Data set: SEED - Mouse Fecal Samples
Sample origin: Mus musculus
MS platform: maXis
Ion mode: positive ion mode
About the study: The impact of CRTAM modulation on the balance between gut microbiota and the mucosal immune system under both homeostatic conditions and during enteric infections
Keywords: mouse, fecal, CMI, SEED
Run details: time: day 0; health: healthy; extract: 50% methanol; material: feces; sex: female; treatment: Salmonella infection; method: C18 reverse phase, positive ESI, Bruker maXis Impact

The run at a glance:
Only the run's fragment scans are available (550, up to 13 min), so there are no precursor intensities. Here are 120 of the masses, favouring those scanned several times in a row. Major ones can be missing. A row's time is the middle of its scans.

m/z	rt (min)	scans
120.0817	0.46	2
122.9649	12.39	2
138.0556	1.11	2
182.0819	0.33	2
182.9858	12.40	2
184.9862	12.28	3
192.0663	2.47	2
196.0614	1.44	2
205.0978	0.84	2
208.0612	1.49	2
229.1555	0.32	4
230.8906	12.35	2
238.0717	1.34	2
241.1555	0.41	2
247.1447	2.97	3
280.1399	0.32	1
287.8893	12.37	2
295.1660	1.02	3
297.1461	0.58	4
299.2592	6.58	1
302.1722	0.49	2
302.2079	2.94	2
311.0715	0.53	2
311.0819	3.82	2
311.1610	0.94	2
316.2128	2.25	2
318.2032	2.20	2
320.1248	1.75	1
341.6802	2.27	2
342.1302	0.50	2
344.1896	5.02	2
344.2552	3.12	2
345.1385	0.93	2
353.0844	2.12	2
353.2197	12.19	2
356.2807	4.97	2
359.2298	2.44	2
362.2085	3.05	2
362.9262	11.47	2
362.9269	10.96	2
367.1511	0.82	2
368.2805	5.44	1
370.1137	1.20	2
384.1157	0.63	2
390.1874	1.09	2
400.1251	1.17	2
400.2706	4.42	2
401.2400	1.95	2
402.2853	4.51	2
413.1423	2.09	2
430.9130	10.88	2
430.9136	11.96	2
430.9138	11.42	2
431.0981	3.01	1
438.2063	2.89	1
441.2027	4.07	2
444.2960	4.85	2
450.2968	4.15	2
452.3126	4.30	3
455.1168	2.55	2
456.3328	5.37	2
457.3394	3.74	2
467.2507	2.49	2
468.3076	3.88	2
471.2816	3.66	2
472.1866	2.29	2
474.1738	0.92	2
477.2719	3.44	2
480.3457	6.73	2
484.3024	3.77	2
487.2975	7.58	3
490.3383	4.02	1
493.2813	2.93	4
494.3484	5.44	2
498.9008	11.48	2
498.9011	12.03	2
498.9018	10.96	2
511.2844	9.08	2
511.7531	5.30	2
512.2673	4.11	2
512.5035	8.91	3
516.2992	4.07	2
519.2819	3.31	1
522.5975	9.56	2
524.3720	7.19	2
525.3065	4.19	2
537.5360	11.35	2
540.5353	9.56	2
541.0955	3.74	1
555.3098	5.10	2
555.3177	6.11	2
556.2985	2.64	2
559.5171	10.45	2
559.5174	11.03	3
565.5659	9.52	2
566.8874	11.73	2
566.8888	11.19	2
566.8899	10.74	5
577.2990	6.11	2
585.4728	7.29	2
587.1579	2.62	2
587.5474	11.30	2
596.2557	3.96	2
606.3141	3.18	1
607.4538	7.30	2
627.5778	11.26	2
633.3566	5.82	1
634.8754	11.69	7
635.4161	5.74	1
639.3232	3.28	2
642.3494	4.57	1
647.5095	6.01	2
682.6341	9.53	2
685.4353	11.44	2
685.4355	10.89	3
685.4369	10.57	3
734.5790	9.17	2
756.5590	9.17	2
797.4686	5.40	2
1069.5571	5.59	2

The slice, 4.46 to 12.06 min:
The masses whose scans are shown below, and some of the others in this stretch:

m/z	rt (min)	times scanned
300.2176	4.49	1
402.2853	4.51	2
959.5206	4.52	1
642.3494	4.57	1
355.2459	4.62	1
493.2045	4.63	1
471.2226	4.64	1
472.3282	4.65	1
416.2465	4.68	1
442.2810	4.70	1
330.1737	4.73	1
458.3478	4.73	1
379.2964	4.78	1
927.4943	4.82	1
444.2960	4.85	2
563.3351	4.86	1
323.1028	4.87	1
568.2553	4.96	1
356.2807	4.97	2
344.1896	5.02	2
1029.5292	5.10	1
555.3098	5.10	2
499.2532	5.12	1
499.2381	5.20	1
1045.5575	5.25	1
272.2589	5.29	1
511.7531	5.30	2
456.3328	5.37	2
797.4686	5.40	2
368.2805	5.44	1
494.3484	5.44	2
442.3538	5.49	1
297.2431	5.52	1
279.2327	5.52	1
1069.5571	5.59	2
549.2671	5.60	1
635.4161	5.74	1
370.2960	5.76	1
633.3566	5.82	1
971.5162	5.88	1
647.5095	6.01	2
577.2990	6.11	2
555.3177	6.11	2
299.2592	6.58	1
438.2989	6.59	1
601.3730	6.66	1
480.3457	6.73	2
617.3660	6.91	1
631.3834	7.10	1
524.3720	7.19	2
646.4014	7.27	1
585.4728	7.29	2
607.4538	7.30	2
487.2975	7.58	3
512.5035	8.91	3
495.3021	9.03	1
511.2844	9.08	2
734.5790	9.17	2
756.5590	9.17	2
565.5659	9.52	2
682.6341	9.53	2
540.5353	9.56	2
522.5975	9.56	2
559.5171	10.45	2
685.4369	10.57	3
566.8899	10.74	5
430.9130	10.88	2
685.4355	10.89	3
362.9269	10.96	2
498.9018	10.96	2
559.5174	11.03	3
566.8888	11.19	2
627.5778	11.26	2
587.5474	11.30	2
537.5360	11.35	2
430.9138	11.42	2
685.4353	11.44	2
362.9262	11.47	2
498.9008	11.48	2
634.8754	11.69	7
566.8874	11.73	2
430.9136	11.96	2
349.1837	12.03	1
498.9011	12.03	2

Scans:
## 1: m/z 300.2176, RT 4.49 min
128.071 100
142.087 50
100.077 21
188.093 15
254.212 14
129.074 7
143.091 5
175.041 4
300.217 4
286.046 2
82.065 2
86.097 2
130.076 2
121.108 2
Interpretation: Likely formula C16H29NO4 ([M+H]+, ion C16H30NO4+). Class: Carboxylic acids and derivatives.
Peaks:
300.217 C16H30NO4+ precursor
254.212 C15H28NO2+
188.093 C8H14NO4+
142.087 C7H12NO2+
128.071 C6H10NO2+
100.077 C5H10NO+
Possible structures for C16H29NO4 [M+H]+ (probability):
4-(2-ethylhexoxy)-4-oxo-2-pyrrolidin-1-ylbutanoic acid, CCCCC(CC)COC(=O)CC(C(=O)O)N1CCCC1 (0.22)
CCCCC(CC)COC(=O)CCN1CCCC1C(=O)O (in silico) (0.08)
not listed (0.70)

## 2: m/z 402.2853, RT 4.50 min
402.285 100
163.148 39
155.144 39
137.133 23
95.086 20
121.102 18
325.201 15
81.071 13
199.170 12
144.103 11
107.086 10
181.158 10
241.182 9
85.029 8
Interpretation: Likely formula C21H39NO6 ([M+H]+, ion C21H40NO6+).
Peaks:
402.285 C21H40NO6+ precursor
241.182 C14H25O3+
199.170 C12H23O2+
163.148 C12H19+
155.144 C10H19O+
144.103 C7H14NO2+
137.133 C10H17+
121.102 C9H13+
107.086 C8H11+
95.086 C7H11+
85.029 C4H5O2+

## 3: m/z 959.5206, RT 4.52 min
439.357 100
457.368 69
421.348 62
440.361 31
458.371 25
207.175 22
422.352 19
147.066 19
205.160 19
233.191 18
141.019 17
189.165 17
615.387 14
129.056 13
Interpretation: Tentatively CC1OC(OC2C(OC3C(OC4CCC5(C)C(CCC6(C)C5CC=C5C7CC(C)(CO)CC(O)C7(C)CCC56C)C4(C)CO)OC(C(=O)O)C(O)C3O)OC(CO)C(O)C2O)C(O)C(O)C1O or a related isomer (C48H78O19, [M+H]+).
Peaks:
457.368 C30H49O3+
439.357 C30H47O2+
421.348 C30H45O+
233.191 C16H25O+
207.175 C14H23O+
205.160 C14H21O+
189.165 C14H21+
147.066 C6H11O4+
141.019 C6H5O4+
129.056 C6H9O3+
Possible structures for C48H78O19 [M+H]+ (probability):
CC1OC(OC2C(OC3C(OC4CCC5(C)C(CCC6(C)C5CC=C5C7CC(C)(CO)CC(O)C7(C)CCC56C)C4(C)CO)OC(C(=O)O)C(O)C3O)OC(CO)C(O)C2O)C(O)C(O)C1O (0.26)
soyasaponin A3, CC1OC(OC2C(OC3C(OC4CCC5(C)C(CCC6(C)C5CC=C5C7CC(C)(C)C(O)C(O)C7(C)CCC56C)C4(C)CO)OC(C(=O)O)C(O)C3O)OC(CO)C(O)C2O)C(O)C(O)C1O (0.11)
CC1OC(OC2C(OC3C(OC4CCC5(C)C(CCC6(C)C5CC=C5C7CC(C)(CO)C(C)C(O)C7(C)CCC56C)C4CO)OC(C(=O)O)C(O)C3O)OC(CO)C(O)C2O)C(O)C(O)C1O (0.05)
not listed (0.58)

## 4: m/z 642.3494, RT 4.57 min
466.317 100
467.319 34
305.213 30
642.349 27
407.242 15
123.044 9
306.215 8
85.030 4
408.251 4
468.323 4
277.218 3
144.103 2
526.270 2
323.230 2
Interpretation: Ion formula probably C32H52NO12+.
Peaks:
642.349 C32H52NO12+ precursor
305.213 C19H29O3+
123.044 C7H7O2+
85.030 C4H5O2+

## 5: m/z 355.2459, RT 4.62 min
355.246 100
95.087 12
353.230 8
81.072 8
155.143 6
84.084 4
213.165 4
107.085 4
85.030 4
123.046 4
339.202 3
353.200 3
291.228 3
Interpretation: Composition C18H36NaO5+; not identified further. This ion alone may not settle the call.

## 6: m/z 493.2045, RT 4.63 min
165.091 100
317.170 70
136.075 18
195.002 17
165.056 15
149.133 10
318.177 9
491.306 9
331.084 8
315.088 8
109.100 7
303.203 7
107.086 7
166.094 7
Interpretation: Composition C23H34NaO10+; not identified further. This scan alone may not settle the call.

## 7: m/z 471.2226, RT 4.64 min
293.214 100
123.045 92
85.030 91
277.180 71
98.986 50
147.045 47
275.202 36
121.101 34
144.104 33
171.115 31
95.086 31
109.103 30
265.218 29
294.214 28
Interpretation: Ion formula probably C23H35O10+. This scan alone may not settle the call.
Peaks:
293.214 C18H29O3+
277.180 C17H25O3+
275.202 C18H27O2+
265.218 C17H29O2+
147.045 C9H7O2+
123.045 C7H7O2+
121.101 C9H13+
109.103 C8H13+
95.086 C7H11+
85.030 C4H5O2+

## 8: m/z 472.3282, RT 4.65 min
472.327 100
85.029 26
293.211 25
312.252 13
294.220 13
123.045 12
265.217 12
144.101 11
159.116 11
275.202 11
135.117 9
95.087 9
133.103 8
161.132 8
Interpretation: A weak lead: CAR 18:2;O3, C25H45NO7, [M+H]+.
Peaks:
472.327 C25H46NO7+ precursor
294.220 C18H30O3+•
293.211 C18H29O3+
265.217 C17H29O2+
135.117 C10H15+
123.045 C7H7O2+
95.087 C7H11+
85.029 C4H5O2+

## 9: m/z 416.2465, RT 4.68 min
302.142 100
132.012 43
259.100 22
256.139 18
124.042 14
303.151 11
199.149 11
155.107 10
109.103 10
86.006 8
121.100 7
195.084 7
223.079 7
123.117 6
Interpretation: Small ions: 123.117 C9H15+. Candidate ion formulas, none certain: C21H38NO5S+ 0.23. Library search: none.

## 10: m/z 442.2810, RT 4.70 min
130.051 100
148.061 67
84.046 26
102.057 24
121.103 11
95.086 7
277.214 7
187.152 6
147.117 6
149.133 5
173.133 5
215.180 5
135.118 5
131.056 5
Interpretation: Likely formula C23H39NO7 ([M+H]+, ion C23H40NO7+). Class: Carboxylic acids and derivatives.
Peaks:
215.180 C16H23+
173.133 C13H17+
149.133 C11H17+
148.061 C5H10NO4+
147.117 C11H15+
135.118 C10H15+
130.051 C5H8NO3+
95.086 C7H11+
84.046 C4H6NO+

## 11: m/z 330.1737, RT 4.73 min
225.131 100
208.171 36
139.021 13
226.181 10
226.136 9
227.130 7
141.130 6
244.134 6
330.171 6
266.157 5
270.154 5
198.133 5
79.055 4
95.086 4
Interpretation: Candidate ion formulas, none certain: C16H28NO4S+ 0.88. Top candidate: [M+H]+ of C16H27NO4S. Under C16H28NO4S+: assigned ions: 270.154 C14H24NO2S+, 244.134 C15H18NO2+, 227.130 C12H19O4+, 226.181 C13H24NO2+, 225.131 C13H21OS+, 208.171 C13H22NO+, 198.133 C11H20NS+, 139.021 C7H7OS+, 95.086 C7H11+, 79.055 C6H7+. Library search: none.

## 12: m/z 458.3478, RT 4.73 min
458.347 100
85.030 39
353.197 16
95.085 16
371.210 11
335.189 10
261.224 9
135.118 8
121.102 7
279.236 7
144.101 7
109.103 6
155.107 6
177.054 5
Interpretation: Ion formula probably C25H48NO6+.

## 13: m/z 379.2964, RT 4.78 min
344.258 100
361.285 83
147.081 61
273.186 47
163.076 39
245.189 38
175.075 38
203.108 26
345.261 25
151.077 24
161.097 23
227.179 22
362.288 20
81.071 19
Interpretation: Ion formula probably C22H39N2O3+.

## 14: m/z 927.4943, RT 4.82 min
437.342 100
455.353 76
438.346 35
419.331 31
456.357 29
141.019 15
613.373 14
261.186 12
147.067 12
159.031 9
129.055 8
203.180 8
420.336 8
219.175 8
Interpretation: Likely formula C47H74O18 ([M+H]+, ion C47H75O18+). Class: Prenol lipids.
Peaks:
455.353 C30H47O3+
437.342 C30H45O2+
419.331 C30H43O+
261.186 C17H25O2+
219.175 C15H23O+
203.180 C15H23+
147.067 C6H11O4+
141.019 C6H5O4+
129.055 C6H9O3+

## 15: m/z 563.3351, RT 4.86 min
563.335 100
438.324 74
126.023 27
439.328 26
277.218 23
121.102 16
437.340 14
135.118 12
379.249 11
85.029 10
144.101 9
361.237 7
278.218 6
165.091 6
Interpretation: Ion formula probably C27H51N2O8S+.
Peaks:
563.335 C27H51N2O8S+ precursor
438.324 C25H44NO5+
437.340 C25H45N2O4+
379.249 C22H35O5+
361.237 C17H33N2O6+
278.218 C14H32NO2S+
277.218 C18H29O2+
165.091 C10H13O2+
135.118 C10H15+
126.023 C2H8NO3S+
121.102 C9H13+
85.029 C4H5O2+
Possible structures for C27H50N2O8S [M+H]+ (probability):
C[N+](C)(C)CC(CC(=O)[O-])OC(=O)CCCCCCCC=CCCCCCCCC(=O)NCCS(=O)(=O)O (in silico) (0.18)
not listed (0.82)

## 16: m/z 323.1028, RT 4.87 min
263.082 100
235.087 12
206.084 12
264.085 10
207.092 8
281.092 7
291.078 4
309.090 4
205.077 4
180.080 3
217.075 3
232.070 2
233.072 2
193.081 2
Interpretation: Tentatively COC(=O)c1cc2c([nH]c3ccccc32)c(-c2ccc(CO)o2)n1 (C18H14N2O4, [M+H]+).
Peaks:
291.078 C17H11N2O3+
281.092 C16H13N2O3+
263.082 C16H11N2O2+
235.087 C15H11N2O+
207.092 C14H11N2+
Possible structures for C18H14N2O4 [M+H]+ (probability):
COC(=O)c1cc2c([nH]c3ccccc32)c(-c2ccc(CO)o2)n1 (0.63)
not listed (0.37)

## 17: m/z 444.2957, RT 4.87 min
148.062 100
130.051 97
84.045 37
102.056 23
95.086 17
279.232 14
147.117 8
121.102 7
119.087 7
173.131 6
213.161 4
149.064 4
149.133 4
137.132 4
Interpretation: Tentatively 2-(17-carboxyheptadecanoylamino)pentanedioic acid, O=C(O)CCCCCCCCCCCCCCCCC(=O)NC(CCC(=O)O)C(=O)O or a related isomer (C23H41NO7, [M+H]+). Class: Carboxylic acids and derivatives.
Peaks:
279.232 C18H31O2+
149.133 C11H17+
148.062 C5H10NO4+
147.117 C11H15+
130.051 C5H8NO3+
121.102 C9H13+
119.087 C9H11+
102.056 C4H8NO2+
95.086 C7H11+
84.045 C4H6NO+
Possible structures for C23H41NO7 [M+H]+ (probability):
2-(17-carboxyheptadecanoylamino)pentanedioic acid, O=C(O)CCCCCCCCCCCCCCCCC(=O)NC(CCC(=O)O)C(=O)O (0.17)
O=C(O)CCC(NC(=O)CCCCCCCC1OC1CCCCCCCCO)C(=O)O (in silico) (0.05)
CCCCCCC(O)CC1OC1CCCCCCCC(=O)NC(CCC(=O)O)C(=O)O (in silico) (0.04)
not listed (0.74)

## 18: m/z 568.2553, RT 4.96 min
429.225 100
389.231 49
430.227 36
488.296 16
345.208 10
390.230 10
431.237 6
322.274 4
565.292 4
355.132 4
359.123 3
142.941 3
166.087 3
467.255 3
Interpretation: Likely formula C26H43NO9S ([M+Na]+, ion C26H43NNaO9S+). This ion alone may not settle the call.
Peaks:
429.225 C23H34NaO6+
322.274 C18H37NNaO2+

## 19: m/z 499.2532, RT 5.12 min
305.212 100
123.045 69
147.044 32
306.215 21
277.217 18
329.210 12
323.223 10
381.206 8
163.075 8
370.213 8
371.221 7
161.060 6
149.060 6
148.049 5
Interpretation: Likely formula C25H38O10 ([M+H]+, ion C25H39O10+).
Peaks:
381.206 C24H29O4+
323.223 C19H31O4+
305.212 C19H29O3+
277.217 C18H29O2+
149.060 C9H9O2+
147.044 C9H7O2+
123.045 C7H7O2+

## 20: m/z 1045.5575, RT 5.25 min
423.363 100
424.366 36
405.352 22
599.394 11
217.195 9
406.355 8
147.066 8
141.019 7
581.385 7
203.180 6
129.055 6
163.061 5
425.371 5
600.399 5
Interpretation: Likely formula C52H84O21 ([M+H]+, ion C52H85O21+).
Peaks:
599.394 C36H55O7+
581.385 C36H53O6+
423.363 C30H47O+
405.352 C30H45+
217.195 C16H25+
203.180 C15H23+
163.061 C6H11O5+
147.066 C6H11O4+
141.019 C6H5O4+
129.055 C6H9O3+
Possible structures for C52H84O21 [M+H]+ (probability):
CC1OC(OC2C(OC3C(OC4CCC5(C)C(CCC6(C)C5CC=C5C7CC(C)(C)CC(OC8OCC(O)C(O)C8O)C7(C)CCC56C)C4(C)CO)OC(C(=O)O)C(O)C3O)OCC(O)C2O)C(O)C(O)C1O (0.18)
not listed (0.82)

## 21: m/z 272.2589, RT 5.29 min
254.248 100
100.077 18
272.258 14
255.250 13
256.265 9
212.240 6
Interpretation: Likely formula C16H33NO2 ([M+H]+, ion C16H34NO2+).
Peaks:
272.258 C16H34NO2+ precursor
254.248 C16H32NO+
100.077 C5H10NO+
Possible structures for C16H33NO2 [M+H]+ (probability):
CCCCCCCCCCCCN1CCOC(O)C1 (in silico) (0.11)
not listed (0.89)

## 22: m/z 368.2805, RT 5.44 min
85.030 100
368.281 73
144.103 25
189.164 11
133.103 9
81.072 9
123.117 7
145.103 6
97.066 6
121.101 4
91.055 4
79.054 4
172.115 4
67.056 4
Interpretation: Composition C21H38NO4+; not identified further. Class: Fatty Acyls.
Peaks:
368.281 C21H38NO4+ precursor
189.164 C14H21+
145.103 C11H13+
144.103 C7H14NO2+
133.103 C10H13+
123.117 C9H15+
97.066 C6H9O+
91.055 C7H7+
85.030 C4H5O2+

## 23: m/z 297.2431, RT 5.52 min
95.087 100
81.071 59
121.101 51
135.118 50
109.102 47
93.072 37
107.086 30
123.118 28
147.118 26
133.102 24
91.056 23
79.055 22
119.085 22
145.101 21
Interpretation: A weak lead: FA 18:1;O2, C18H34O4, [M+H-H2O]+.
Peaks:
147.118 C11H15+
145.101 C11H13+
135.118 C10H15+
133.102 C10H13+
123.118 C9H15+
121.101 C9H13+
119.085 C9H11+
109.102 C8H13+
107.086 C8H11+
95.087 C7H11+
79.055 C6H7+

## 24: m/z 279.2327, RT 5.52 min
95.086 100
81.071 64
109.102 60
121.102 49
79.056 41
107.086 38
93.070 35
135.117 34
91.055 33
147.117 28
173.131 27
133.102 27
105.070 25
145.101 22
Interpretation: Elutes with scan 23, and together they fit one molecule, C18H34O4, as [M+H-H2O]+ there and [M+H-2H2O]+ here. That would make the ion C18H31O2+.
Peaks:
147.117 C11H15+
145.101 C11H13+
135.117 C10H15+
133.102 C10H13+
121.102 C9H13+
109.102 C8H13+
107.086 C8H11+
105.070 C8H9+
95.086 C7H11+
93.070 C7H9+
91.055 C7H7+
81.071 C6H9+

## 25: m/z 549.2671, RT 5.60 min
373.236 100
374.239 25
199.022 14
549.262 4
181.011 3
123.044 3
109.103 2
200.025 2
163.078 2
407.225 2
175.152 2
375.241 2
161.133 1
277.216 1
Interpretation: Likely formula C27H42O10 ([M+Na]+, ion C27H42NaO10+). Class: Steroids and steroid derivatives.
Peaks:
373.236 C21H34NaO4+
199.022 C6H8NaO6+

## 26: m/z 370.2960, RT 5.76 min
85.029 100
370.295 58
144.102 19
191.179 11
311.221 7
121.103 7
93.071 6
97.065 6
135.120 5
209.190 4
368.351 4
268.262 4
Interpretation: Level 3: CAR 14:1 | C21H39NO4 | [M+H]+. The chain is known only by its carbons and double bonds.
Peaks:
370.295 C21H40NO4+ precursor
209.190 C14H25O+
191.179 C14H23+
144.102 C7H14NO2+
121.103 C9H13+
97.065 C6H9O+
93.071 C7H9+
85.029 C4H5O2+

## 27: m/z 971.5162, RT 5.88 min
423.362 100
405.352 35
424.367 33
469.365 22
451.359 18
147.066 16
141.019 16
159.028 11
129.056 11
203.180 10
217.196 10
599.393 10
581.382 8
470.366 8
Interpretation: Likely formula C49H78O19 ([M+H]+, ion C49H79O19+).
Peaks:
451.359 C31H47O2+
423.362 C30H47O+
405.352 C30H45+
217.196 C16H25+
203.180 C15H23+
147.066 C6H11O4+
141.019 C6H5O4+
129.056 C6H9O3+

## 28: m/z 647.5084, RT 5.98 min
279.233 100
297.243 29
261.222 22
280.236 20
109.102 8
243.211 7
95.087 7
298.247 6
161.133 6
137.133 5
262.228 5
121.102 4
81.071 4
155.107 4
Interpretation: Ion formula probably C36H71O9+.
Peaks:
297.243 C18H33O3+
279.233 C18H31O2+
261.222 C18H29O+
243.211 C18H27+
161.133 C12H17+
137.133 C10H17+
121.102 C9H13+
109.102 C8H13+
95.087 C7H11+
81.071 C6H9+

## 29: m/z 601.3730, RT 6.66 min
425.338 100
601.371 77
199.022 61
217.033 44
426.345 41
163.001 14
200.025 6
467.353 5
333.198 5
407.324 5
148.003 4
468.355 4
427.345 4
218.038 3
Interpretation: Composition C33H54NaO8+; not identified further. This ion alone may not settle the call.

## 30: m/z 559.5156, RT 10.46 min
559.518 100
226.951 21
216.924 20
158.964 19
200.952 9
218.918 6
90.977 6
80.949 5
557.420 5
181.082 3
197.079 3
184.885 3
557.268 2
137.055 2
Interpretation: Likely inorganic or metal-containing ion.

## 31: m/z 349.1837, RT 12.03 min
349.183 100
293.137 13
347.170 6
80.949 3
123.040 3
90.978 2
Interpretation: Candidate ion formulas, none certain: C14H30NaO8+ 0.11. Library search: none.

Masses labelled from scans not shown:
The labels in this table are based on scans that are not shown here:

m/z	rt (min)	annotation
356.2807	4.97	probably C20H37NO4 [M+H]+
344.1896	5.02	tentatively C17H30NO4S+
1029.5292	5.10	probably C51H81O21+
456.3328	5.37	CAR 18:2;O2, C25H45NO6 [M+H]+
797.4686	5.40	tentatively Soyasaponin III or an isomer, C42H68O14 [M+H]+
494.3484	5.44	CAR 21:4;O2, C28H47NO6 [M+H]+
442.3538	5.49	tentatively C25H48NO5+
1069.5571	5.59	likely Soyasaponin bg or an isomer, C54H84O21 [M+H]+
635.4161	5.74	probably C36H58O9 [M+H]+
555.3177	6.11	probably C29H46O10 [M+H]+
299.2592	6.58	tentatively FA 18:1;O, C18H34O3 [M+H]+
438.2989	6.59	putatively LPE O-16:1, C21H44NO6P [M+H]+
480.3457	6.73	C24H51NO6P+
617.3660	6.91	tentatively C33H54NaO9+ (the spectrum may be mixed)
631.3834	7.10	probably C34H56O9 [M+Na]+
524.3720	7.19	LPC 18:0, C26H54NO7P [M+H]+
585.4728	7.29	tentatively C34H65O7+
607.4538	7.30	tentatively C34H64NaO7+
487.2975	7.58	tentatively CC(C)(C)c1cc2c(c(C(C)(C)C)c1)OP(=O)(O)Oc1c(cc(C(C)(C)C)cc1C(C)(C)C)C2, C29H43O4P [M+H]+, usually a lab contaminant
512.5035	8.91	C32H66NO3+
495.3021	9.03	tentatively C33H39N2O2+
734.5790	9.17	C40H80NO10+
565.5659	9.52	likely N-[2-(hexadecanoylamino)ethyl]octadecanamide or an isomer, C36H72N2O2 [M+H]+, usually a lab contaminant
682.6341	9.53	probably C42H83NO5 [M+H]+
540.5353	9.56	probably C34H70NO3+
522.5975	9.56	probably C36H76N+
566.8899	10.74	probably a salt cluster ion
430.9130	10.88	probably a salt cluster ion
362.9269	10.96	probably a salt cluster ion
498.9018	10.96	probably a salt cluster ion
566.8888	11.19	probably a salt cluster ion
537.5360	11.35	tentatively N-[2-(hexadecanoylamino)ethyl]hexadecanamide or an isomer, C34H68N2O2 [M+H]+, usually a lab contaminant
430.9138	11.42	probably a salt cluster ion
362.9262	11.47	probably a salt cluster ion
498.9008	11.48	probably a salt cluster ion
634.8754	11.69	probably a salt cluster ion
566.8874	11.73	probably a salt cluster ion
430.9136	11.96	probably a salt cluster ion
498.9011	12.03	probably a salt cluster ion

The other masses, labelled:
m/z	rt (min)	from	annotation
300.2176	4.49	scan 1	probably C16H29NO4 [M+H]+
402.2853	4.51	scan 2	probably C21H39NO6 [M+H]+
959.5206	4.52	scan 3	tentatively CC1OC(OC2C(OC3C(OC4CCC5(C)C(CCC6(C)C5CC=C5C7CC(C)(CO)CC(O)C7(C)CCC56C)C4(C)CO)OC(C(=O)O)C(O)C3O)OC(CO)C(O)C2O)C(O)C(O)C1O or an isomer, C48H78O19 [M+H]+
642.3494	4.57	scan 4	tentatively C32H52NO12+
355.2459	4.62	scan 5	probably C18H36NaO5+
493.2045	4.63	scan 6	probably C23H34NaO10+
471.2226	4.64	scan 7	tentatively C23H35O10+
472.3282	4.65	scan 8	tentatively CAR 18:2;O3, C25H45NO7 [M+H]+
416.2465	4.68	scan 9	no label
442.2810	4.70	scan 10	probably C23H39NO7 [M+H]+
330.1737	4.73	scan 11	no label
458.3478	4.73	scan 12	tentatively C25H48NO6+
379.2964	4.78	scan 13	tentatively C22H39N2O3+
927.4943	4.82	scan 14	probably C47H74O18 [M+H]+
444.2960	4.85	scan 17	tentatively 2-(17-carboxyheptadecanoylamino)pentanedioic acid or an isomer, C23H41NO7 [M+H]+
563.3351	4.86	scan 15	tentatively C27H51N2O8S+
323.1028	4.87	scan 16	tentatively COC(=O)c1cc2c([nH]c3ccccc32)c(-c2ccc(CO)o2)n1, C18H14N2O4 [M+H]+
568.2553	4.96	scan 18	probably C26H43NO9S [M+Na]+
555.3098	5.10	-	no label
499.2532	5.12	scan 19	probably C25H38O10 [M+H]+
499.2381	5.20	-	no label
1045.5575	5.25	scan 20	probably C52H84O21 [M+H]+
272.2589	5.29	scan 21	probably C16H33NO2 [M+H]+
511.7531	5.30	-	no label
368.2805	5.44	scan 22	C21H38NO4+
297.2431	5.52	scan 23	tentatively FA 18:1;O2, C18H34O4 [M+H-H2O]+
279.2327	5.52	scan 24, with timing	probably [M+H-2H2O]+ of the molecule that gives 297.2431 (tentatively FA 18:1;O2)
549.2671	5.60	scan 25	probably C27H42O10 [M+Na]+
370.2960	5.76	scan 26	CAR 14:1, C21H39NO4 [M+H]+
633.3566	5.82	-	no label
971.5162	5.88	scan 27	probably C49H78O19 [M+H]+
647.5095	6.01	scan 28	tentatively C36H71O9+
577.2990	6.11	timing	probably [M+Na]+ of the molecule that gives 555.3177 (C29H46O10)
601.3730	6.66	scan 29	probably C33H54NaO8+
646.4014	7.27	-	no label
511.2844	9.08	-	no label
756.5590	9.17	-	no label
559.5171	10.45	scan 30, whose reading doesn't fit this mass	no label
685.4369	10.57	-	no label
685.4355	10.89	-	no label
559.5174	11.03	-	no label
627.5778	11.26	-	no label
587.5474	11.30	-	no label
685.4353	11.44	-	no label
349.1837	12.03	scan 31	no label

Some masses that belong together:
- At 5.52 min, 2 masses probably come from one molecule, tentatively FA 18:1;O2 (C18H34O4): 297.2431 [M+H-H2O]+ and 279.2327 [M+H-2H2O]+.
- At 6.11 min, 2 masses probably come from one molecule, C29H46O10: 555.3177 [M+H]+ and 577.2990 [M+Na]+.